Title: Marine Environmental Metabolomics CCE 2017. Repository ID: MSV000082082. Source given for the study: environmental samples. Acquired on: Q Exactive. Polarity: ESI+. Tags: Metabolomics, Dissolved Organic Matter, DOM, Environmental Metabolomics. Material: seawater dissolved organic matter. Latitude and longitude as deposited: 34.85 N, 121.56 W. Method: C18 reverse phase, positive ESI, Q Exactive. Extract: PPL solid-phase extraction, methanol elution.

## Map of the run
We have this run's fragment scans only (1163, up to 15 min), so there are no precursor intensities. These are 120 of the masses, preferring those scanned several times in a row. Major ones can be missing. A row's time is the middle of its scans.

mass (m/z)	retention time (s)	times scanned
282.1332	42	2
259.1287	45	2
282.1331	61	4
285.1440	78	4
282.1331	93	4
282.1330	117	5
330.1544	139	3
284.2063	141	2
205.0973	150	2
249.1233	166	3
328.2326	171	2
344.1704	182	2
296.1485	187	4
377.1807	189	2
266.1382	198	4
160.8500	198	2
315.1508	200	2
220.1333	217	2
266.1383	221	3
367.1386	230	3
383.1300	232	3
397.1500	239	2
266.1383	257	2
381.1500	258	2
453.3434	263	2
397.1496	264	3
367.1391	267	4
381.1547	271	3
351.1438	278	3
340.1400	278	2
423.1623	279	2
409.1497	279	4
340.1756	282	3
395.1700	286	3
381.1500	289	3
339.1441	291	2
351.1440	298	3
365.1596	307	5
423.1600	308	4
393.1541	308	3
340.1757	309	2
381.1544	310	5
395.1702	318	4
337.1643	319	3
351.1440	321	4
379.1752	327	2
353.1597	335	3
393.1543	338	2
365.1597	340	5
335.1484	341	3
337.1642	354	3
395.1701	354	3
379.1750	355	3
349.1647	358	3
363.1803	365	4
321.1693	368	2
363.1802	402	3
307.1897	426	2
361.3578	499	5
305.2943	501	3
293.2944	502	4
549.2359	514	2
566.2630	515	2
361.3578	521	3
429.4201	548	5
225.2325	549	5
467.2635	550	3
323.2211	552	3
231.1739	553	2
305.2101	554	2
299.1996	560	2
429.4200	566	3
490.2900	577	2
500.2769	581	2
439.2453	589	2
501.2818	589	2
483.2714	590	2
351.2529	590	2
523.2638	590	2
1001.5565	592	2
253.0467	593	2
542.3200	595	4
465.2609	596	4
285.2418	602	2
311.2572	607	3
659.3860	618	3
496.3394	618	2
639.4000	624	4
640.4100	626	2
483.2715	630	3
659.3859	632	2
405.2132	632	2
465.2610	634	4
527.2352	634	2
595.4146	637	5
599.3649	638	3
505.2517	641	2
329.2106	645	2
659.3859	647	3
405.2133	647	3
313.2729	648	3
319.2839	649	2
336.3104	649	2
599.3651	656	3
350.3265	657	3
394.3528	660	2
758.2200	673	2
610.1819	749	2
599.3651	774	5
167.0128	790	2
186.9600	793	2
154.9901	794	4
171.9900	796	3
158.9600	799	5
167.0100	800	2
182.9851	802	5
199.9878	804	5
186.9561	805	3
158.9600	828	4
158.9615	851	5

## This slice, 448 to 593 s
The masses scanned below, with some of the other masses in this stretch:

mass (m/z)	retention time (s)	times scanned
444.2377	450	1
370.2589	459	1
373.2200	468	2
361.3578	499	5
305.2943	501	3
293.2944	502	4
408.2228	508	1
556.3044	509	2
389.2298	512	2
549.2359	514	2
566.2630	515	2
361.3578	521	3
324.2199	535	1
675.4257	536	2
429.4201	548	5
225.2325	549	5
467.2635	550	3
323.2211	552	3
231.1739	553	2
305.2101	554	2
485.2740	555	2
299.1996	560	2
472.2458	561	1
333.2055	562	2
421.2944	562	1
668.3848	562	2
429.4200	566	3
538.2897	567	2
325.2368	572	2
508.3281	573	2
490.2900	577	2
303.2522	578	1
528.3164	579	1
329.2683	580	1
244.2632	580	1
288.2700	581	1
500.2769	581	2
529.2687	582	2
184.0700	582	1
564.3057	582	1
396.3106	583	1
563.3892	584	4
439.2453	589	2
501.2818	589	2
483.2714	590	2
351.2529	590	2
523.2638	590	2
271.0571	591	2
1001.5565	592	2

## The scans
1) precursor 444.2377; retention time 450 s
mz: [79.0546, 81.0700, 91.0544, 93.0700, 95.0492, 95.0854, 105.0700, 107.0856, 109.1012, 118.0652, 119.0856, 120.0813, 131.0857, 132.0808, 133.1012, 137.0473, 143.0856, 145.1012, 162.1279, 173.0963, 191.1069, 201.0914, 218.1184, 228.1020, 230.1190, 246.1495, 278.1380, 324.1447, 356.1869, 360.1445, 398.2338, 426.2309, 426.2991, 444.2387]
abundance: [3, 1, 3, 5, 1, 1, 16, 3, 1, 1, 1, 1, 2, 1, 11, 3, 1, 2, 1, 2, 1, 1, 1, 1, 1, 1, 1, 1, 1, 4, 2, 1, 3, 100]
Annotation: C25H34NO6+; most likely C25H33NO6 as [M+H]+. No structure assigned. (p = 0.76).
Annotated peaks:
444.2387 C25H34NO6+ (precursor)
398.2338 C24H32NO4+ (loss of CH2O2)
360.1445 C19H22NO6+ (loss of C6H12)
278.1380 C15H20NO4+
246.1495 C15H20NO2+
218.1184 C13H16NO2+
201.0914 C13H13O2+
191.1069 C12H15O2+
173.0963 C12H13O+
162.1279 C11H16N+
137.0473 C7H7NO2+•
133.1012 C10H13+
131.0857 C10H11+
120.0813 C8H10N+
119.0856 C9H11+
118.0652 C8H8N+
107.0856 C8H11+
105.0700 C8H9+
95.0854 C7H11+
95.0492 C6H7O+
93.0700 C7H9+
91.0544 C7H7+
79.0546 C6H7+

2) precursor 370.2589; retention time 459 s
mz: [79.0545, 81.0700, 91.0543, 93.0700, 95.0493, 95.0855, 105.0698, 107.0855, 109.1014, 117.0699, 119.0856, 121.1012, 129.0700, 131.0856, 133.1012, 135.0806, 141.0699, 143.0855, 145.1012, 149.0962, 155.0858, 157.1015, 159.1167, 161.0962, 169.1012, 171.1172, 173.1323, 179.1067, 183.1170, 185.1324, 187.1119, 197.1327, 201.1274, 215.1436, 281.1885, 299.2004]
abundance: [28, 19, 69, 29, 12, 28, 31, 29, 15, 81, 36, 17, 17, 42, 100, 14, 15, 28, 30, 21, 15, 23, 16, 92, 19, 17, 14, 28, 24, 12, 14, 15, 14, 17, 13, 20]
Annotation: Ion formula C20H36NO5+; adduct and structure open. (p = 1.00).
Annotated peaks:
299.2004 C20H27O2+
201.1274 C14H17O+
197.1327 C15H17+
187.1119 C13H15O+
185.1324 C14H17+
183.1170 C14H15+
179.1067 C11H15O2+
173.1323 C13H17+
171.1172 C13H15+
169.1012 C13H13+
161.0962 C11H13O+
159.1167 C12H15+
157.1015 C12H13+
155.0858 C12H11+
149.0962 C10H13O+
143.0855 C11H11+
141.0699 C11H9+
135.0806 C9H11O+
133.1012 C10H13+
131.0856 C10H11+
129.0700 C10H9+
121.1012 C9H13+
119.0856 C9H11+
117.0699 C9H9+
109.1014 C8H13+
107.0855 C8H11+
105.0698 C8H9+
95.0855 C7H11+
95.0493 C6H7O+
93.0700 C7H9+
91.0543 C7H7+
81.0700 C6H9+
79.0545 C6H7+

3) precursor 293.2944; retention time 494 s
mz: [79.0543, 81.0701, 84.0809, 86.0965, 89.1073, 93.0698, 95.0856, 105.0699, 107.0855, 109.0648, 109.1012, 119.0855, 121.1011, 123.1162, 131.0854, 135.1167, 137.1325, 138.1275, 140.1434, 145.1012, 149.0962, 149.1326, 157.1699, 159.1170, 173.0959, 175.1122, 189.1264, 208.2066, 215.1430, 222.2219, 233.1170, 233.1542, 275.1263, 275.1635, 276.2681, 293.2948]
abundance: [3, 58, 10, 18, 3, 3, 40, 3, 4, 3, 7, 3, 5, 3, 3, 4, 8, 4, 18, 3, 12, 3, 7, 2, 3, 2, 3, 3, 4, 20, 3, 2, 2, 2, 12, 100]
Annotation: C19H37N2+; most likely C19H36N2 as [M+H]+. No structure assigned. (p = 0.86).
Annotated peaks:
293.2948 C19H37N2+ (precursor)
276.2681 C19H34N+ (loss of NH3)
222.2219 C15H28N+ (loss of C4H9N)
208.2066 C14H26N+ (loss of C5H11N)
157.1699 C9H21N2+
149.1326 C11H17+
140.1434 C9H18N+
138.1275 C9H16N+
137.1325 C10H17+
135.1167 C10H15+
131.0854 C10H11+
123.1162 C9H15+
121.1011 C9H13+
119.0855 C9H11+
109.1012 C8H13+
107.0855 C8H11+
105.0699 C8H9+
95.0856 C7H11+
93.0698 C7H9+
89.1073 C4H13N2+
86.0965 C5H12N+
84.0809 C5H10N+
81.0701 C6H9+
79.0543 C6H7+

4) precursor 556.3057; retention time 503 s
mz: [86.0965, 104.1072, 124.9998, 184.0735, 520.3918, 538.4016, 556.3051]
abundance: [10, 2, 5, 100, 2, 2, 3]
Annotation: Ion formula C28H47NO8P+; adduct and structure open. (p = 0.96).
Annotated peaks:
556.3051 C28H47NO8P+ (precursor)
184.0735 C5H15NO4P+
124.9998 C2H6O4P+
86.0965 C5H12N+

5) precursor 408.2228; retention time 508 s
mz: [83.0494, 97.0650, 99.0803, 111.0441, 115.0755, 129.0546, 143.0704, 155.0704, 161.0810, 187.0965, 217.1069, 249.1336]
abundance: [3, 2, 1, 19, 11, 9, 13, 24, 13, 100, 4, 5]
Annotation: C18H34NO9+; most likely C18H30O9 as [M+NH4]+. No structure assigned. (p = 0.99).
Annotated peaks:
249.1336 C11H21O6+
187.0965 C9H15O4+
161.0810 C7H13O4+
155.0704 C8H11O3+
143.0704 C7H11O3+
129.0546 C6H9O3+
115.0755 C6H11O2+
111.0441 C6H7O2+
Possible structures for C18H30O9 [M+NH4]+ (probability):
COC(=O)CCCCC(=O)OCCOCCOC(=O)CCCCC(=O)OC (in silico), p=0.16
CCCC(C(=O)OC)C(=O)OCCOCCOC(=O)C(CCC)C(=O)OC, p=0.05
COC(=O)C(C(=O)OCCOCCOC(=O)C(C(=O)OC)C(C)C)C(C)C, p=0.05
none of these, p=0.74

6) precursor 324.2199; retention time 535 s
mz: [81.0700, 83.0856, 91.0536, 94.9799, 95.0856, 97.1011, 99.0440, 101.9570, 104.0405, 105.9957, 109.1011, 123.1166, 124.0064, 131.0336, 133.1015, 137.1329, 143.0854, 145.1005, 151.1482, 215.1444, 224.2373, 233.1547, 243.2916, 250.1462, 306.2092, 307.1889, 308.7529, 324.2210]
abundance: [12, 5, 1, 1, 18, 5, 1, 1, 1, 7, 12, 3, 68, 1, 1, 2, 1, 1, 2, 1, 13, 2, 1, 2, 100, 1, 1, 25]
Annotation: C15H34NO4S+; most likely C15H33NO4S as [M+H]+. No structure assigned. (p = 0.97).
Annotated peaks:
324.2210 C15H34NO4S+ (precursor)
306.2092 C15H32NO3S+ (loss of H2O)
224.2373 C15H30N+
124.0064 C2H6NO3S+
109.1011 C8H13+
105.9957 C2H4NO2S+
97.1011 C7H13+
95.0856 C7H11+
83.0856 C6H11+
81.0700 C6H9+
Possible structures for C15H33NO4S [M+H]+ (probability):
CCCCCCCCCCCCC(O)C(N)CS(=O)(=O)O (in silico), p=0.13
CC(C)CCCCCCCCCC(O)C(N)CS(=O)(=O)O (in silico), p=0.03
none of these, p=0.84

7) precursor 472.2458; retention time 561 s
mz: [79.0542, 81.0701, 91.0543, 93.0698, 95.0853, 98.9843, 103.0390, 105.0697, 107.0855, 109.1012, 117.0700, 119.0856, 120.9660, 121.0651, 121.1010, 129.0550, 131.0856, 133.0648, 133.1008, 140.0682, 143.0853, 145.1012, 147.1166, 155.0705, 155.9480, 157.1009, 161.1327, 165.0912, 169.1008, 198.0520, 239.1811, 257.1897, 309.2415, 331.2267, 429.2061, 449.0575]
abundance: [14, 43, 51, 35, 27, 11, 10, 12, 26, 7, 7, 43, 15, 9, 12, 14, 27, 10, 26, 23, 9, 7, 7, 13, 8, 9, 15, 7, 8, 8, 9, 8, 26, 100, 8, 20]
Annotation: Ion formula C23H39NO7P+; adduct and structure open. (p = 0.99).
Annotated peaks:
331.2267 C21H31O3+
309.2415 C19H33O3+
257.1897 C18H25O+
198.0520 C5H13NO5P+
169.1008 C13H13+
165.0912 C10H13O2+
161.1327 C12H17+
157.1009 C12H13+
155.0705 C8H11O3+
147.1166 C11H15+
143.0853 C11H11+
133.1008 C10H13+
133.0648 C9H9O+
131.0856 C10H11+
129.0550 C6H9O3+
121.1010 C9H13+
121.0651 C8H9O+
119.0856 C9H11+
117.0700 C9H9+
109.1012 C8H13+
107.0855 C8H11+
105.0697 C8H9+
103.0390 C4H7O3+
98.9843 H4O4P+
95.0853 C7H11+
93.0698 C7H9+
91.0543 C7H7+
81.0701 C6H9+
79.0542 C6H7+

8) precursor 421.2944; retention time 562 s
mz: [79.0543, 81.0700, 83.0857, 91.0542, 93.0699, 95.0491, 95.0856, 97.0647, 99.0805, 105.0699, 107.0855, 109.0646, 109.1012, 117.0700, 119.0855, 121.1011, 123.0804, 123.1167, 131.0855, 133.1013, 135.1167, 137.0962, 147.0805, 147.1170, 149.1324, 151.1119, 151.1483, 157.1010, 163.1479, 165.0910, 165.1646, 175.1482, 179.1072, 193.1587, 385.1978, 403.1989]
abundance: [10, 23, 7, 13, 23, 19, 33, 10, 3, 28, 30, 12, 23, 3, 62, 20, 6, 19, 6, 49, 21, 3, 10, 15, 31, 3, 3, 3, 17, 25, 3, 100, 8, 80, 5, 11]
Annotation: Ion formula C25H41O5+; adduct and structure open. (p = 1.00).
Annotated peaks:
193.1587 C13H21O+
179.1072 C11H15O2+
175.1482 C13H19+
165.0910 C10H13O2+
163.1479 C12H19+
149.1324 C11H17+
147.1170 C11H15+
147.0805 C10H11O+
135.1167 C10H15+
133.1013 C10H13+
131.0855 C10H11+
123.1167 C9H15+
123.0804 C8H11O+
121.1011 C9H13+
119.0855 C9H11+
109.1012 C8H13+
109.0646 C7H9O+
107.0855 C8H11+
105.0699 C8H9+
97.0647 C6H9O+
95.0856 C7H11+
95.0491 C6H7O+
93.0699 C7H9+
91.0542 C7H7+
83.0857 C6H11+
81.0700 C6H9+
79.0543 C6H7+

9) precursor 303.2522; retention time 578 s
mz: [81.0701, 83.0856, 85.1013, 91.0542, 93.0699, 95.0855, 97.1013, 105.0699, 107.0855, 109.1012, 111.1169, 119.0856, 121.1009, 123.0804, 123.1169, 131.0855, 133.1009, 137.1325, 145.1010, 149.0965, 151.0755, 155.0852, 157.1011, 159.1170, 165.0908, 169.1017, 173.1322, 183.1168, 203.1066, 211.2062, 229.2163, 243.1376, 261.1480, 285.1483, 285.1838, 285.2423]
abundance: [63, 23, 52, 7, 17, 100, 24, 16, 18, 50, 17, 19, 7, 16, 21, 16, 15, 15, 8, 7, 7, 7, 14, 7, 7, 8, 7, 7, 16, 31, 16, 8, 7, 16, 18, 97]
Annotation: Tentatively the lipid MG 14:0 (C17H34O4, [M+H]+). (p = 0.63).
Annotated peaks:
285.2423 C17H33O3+ (loss of H2O)
229.2163 C14H29O2+ (loss of C3H6O2)
211.2062 C14H27O+ (loss of C3H8O3)
159.1170 C12H15+
149.0965 C10H13O+
137.1325 C10H17+
133.1009 C10H13+
131.0855 C10H11+
123.1169 C9H15+
123.0804 C8H11O+
121.1009 C9H13+
119.0856 C9H11+
111.1169 C8H15+
109.1012 C8H13+
107.0855 C8H11+
105.0699 C8H9+
97.1013 C7H13+
95.0855 C7H11+
93.0699 C7H9+
91.0542 C7H7+
85.1013 C6H13+
83.0856 C6H11+
81.0701 C6H9+

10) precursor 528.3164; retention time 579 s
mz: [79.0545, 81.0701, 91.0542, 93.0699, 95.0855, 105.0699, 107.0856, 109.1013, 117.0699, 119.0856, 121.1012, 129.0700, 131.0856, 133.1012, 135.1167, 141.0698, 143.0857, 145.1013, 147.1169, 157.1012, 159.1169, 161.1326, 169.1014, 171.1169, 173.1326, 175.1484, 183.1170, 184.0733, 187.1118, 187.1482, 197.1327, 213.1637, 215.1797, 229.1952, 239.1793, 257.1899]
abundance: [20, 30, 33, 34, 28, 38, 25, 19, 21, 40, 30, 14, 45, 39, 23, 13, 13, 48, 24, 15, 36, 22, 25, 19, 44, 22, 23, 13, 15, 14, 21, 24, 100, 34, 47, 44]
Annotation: Best ion formula, uncertain: C27H46NO9+. (p = 0.60).
Annotated peaks:
257.1899 C18H25O+
239.1793 C18H23+
229.1952 C17H25+
215.1797 C16H23+
213.1637 C16H21+
197.1327 C15H17+
187.1482 C14H19+
187.1118 C13H15O+
183.1170 C14H15+
175.1484 C13H19+
173.1326 C13H17+
171.1169 C13H15+
169.1014 C13H13+
161.1326 C12H17+
159.1169 C12H15+
157.1012 C12H13+
147.1169 C11H15+
143.0857 C11H11+
141.0698 C11H9+
135.1167 C10H15+
133.1012 C10H13+
131.0856 C10H11+
129.0700 C10H9+
121.1012 C9H13+
119.0856 C9H11+
117.0699 C9H9+
109.1013 C8H13+
107.0856 C8H11+
105.0699 C8H9+
95.0855 C7H11+
93.0699 C7H9+
91.0542 C7H7+
81.0701 C6H9+
79.0545 C6H7+

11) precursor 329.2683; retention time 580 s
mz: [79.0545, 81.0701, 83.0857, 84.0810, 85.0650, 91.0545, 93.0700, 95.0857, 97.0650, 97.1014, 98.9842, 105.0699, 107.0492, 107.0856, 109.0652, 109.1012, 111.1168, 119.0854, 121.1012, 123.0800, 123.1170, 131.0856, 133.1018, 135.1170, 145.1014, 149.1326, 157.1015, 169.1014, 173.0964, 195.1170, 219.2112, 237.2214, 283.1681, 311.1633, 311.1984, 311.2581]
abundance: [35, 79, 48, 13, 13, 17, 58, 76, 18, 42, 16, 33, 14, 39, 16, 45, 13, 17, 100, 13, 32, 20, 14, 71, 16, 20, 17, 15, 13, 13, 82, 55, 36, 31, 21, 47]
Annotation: Mass differences fit H2O to 311.2581. Low-mass fragments fit 123.1170 C9H15+, 121.1012 C9H13+, 119.0854 C9H11+, 111.1168 C8H15+, 109.1012 C8H13+, 109.0652 C7H9O+, 107.0856 C8H11+, 107.0492 C7H7O+, 105.0699 C8H9+, 97.1014 C7H13+, 97.0650 C6H9O+, 95.0857 C7H11+, 93.0700 C7H9+, 91.0545 C7H7+, 85.0650 C5H9O+, 84.0810 C5H10N+, 83.0857 C6H11+, 81.0701 C6H9+, 79.0545 C6H7+. Commonly read as 91.0545 (benzyl or tropylium), though other structures fit. Formula: undetermined. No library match.

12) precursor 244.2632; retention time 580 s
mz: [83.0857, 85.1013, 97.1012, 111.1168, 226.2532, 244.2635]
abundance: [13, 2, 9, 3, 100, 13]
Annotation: Tentatively the lipid SPB 15:0;O (C15H33NO, [M+H]+). (p = 0.59).
Annotated peaks:
244.2635 C15H34NO+ (precursor)
226.2532 C15H32N+ (loss of H2O)
97.1012 C7H13+
83.0857 C6H11+

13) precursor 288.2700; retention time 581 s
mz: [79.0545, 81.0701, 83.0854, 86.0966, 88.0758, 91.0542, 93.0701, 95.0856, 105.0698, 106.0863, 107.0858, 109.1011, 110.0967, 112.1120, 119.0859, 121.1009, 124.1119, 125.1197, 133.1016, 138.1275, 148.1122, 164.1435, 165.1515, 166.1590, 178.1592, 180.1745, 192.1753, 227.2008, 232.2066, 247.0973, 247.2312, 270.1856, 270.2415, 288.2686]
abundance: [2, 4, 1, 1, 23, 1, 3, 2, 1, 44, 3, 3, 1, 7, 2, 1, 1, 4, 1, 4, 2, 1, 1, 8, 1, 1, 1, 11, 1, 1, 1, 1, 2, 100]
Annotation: Low-mass fragments fit 166.1590 C11H20N+, 148.1122 C10H14N+, 138.1275 C9H16N+, 119.0859 C9H11+, 112.1120 C7H14N+, 109.1011 C8H13+, 107.0858 C8H11+, 95.0856 C7H11+, 93.0701 C7H9+, 88.0758 C4H10NO+, 81.0701 C6H9+, 79.0545 C6H7+. Formula: undetermined. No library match.

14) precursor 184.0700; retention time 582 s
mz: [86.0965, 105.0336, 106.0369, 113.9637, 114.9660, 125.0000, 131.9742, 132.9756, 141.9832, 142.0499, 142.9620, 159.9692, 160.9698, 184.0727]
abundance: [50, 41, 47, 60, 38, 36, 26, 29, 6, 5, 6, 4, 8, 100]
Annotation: Low-mass fragments fit 142.0499 C6H8NO3+. Formula: undetermined. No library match.

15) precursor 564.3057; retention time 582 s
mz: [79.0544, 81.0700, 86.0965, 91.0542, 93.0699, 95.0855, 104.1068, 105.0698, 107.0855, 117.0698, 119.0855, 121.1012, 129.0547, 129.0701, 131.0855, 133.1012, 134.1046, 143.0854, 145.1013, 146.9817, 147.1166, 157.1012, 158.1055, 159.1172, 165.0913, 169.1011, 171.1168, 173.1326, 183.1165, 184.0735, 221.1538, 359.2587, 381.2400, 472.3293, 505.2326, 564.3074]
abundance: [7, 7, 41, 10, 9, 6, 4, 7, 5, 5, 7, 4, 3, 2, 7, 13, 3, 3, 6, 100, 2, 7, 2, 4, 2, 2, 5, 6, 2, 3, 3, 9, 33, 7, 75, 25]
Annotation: Probably LPC 20:5, C28H48NO7P, as [M+Na]+. (p = 0.79).
Annotated peaks:
564.3074 C28H48NNaO7P+ (precursor)
505.2326 C25H39NaO7P+ (loss of C3H9N)
359.2587 C23H35O3+
173.1326 C13H17+
171.1168 C13H15+
159.1172 C12H15+
157.1012 C12H13+
146.9817 C2H5NaO4P+
133.1012 C10H13+
131.0855 C10H11+
119.0855 C9H11+
117.0698 C9H9+
107.0855 C8H11+
105.0698 C8H9+
104.1068 C5H14NO+
95.0855 C7H11+
93.0699 C7H9+
91.0542 C7H7+
86.0965 C5H12N+
81.0700 C6H9+
79.0544 C6H7+

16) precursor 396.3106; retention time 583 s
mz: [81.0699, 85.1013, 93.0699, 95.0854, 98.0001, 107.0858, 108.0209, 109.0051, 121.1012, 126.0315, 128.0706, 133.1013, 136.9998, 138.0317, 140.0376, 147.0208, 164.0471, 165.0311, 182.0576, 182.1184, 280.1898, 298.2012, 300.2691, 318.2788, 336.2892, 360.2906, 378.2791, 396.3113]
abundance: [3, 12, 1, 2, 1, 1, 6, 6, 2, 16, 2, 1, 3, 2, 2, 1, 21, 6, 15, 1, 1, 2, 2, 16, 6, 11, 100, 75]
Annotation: Ion formula C23H42NO4+; adduct and structure open. A better scan would help confirm this.

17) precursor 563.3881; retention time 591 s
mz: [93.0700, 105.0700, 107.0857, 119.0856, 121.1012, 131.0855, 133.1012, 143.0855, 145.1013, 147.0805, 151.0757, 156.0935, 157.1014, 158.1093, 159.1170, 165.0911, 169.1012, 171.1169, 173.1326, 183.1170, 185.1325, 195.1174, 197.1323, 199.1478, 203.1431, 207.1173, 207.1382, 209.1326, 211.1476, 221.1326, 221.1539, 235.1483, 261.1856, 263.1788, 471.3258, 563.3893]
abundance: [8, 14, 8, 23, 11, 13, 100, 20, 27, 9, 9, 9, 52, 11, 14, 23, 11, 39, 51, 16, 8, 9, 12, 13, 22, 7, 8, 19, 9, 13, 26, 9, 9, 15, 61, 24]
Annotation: C40H51O2+; most likely C40H50O2 as [M+H]+. No structure assigned. (p = 0.80).
Annotated peaks:
563.3893 C40H51O2+ (precursor)
471.3258 C33H43O2+ (loss of C7H8)
263.1788 C20H23+
261.1856 C17H25O2+
235.1483 C18H19+
221.1539 C14H21O2+
221.1326 C17H17+
211.1476 C16H19+
209.1326 C16H17+
207.1382 C13H19O2+
207.1173 C16H15+
203.1431 C14H19O+
199.1478 C15H19+
197.1323 C15H17+
195.1174 C15H15+
185.1325 C14H17+
183.1170 C14H15+
173.1326 C13H17+
171.1169 C13H15+
169.1012 C13H13+
165.0911 C10H13O2+
159.1170 C12H15+
158.1093 C12H14+•
157.1014 C12H13+
151.0757 C9H11O2+
147.0805 C10H11O+
143.0855 C11H11+
133.1012 C10H13+
131.0855 C10H11+
121.1012 C9H13+
119.0856 C9H11+
107.0857 C8H11+
105.0700 C8H9+
93.0700 C7H9+

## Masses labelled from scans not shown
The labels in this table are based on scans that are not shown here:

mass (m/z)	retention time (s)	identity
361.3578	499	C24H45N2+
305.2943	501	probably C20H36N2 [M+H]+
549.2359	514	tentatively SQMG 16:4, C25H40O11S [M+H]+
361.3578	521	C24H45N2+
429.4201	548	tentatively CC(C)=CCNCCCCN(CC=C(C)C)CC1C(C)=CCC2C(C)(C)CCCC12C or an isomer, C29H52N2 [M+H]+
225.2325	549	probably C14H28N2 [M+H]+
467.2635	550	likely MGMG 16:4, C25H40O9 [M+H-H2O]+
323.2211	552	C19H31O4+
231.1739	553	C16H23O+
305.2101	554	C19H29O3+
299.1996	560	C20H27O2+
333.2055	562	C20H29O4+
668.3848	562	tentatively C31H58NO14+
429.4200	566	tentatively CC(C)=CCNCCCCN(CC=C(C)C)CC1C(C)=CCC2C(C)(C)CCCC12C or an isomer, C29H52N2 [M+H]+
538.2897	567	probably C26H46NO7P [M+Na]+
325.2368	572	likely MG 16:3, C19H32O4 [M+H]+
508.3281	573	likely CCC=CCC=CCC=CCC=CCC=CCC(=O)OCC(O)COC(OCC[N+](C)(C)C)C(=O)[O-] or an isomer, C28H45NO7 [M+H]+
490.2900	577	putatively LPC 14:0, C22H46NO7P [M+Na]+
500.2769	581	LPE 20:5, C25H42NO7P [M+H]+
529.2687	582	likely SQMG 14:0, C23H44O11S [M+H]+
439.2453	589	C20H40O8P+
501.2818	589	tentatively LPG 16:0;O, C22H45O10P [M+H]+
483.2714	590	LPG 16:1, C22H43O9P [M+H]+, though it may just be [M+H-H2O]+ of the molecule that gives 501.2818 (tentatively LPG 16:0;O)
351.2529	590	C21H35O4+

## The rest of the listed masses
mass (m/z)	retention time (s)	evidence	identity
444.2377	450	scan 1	probably C25H33NO6 [M+H]+
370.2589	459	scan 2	C20H36NO5+
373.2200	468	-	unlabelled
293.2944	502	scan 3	probably C19H36N2 [M+H]+
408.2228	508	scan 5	probably C18H30O9 [M+NH4]+
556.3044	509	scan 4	C28H47NO8P+
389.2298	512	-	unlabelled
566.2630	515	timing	probably [M+NH4]+ of the molecule that gives 549.2359 (tentatively SQMG 16:4)
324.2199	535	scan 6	probably C15H33NO4S [M+H]+
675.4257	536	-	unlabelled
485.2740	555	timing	probably [M+H]+ of the molecule that gives 467.2635 (likely MGMG 16:4)
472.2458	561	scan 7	C23H39NO7P+
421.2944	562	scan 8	C25H41O5+
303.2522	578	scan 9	tentatively MG 14:0, C17H34O4 [M+H]+
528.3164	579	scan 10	tentatively C27H46NO9+
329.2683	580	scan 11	unlabelled
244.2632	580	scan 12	tentatively SPB 15:0;O, C15H33NO [M+H]+
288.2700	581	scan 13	unlabelled
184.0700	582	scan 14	unlabelled
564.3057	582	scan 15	likely LPC 20:5, C28H48NO7P [M+Na]+
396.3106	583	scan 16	probably C23H42NO4+
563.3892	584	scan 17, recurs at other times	probably C40H50O2 [M+H]+ (perhaps background, or a peak's tail)
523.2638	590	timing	probably [M+Na]+ of the molecule that gives 501.2818 (tentatively LPG 16:0;O)
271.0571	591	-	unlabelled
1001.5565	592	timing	probably [2M+H]+ of the molecule that gives 501.2818 (tentatively LPG 16:0;O)

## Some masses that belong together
- At 514 s, 2 masses probably come from one molecule, tentatively SQMG 16:4 (C25H40O11S): 549.2359 [M+H]+ and 566.2630 [M+NH4]+.
- At 550 s, 2 masses probably come from one molecule, likely MGMG 16:4 (C25H40O9): 467.2635 [M+H-H2O]+ and 485.2740 [M+H]+.
- At 589 s, 3 masses probably come from one molecule, tentatively LPG 16:0;O (C22H45O10P): 501.2818 [M+H]+, 523.2638 [M+Na]+ and 1001.5565 [2M+H]+.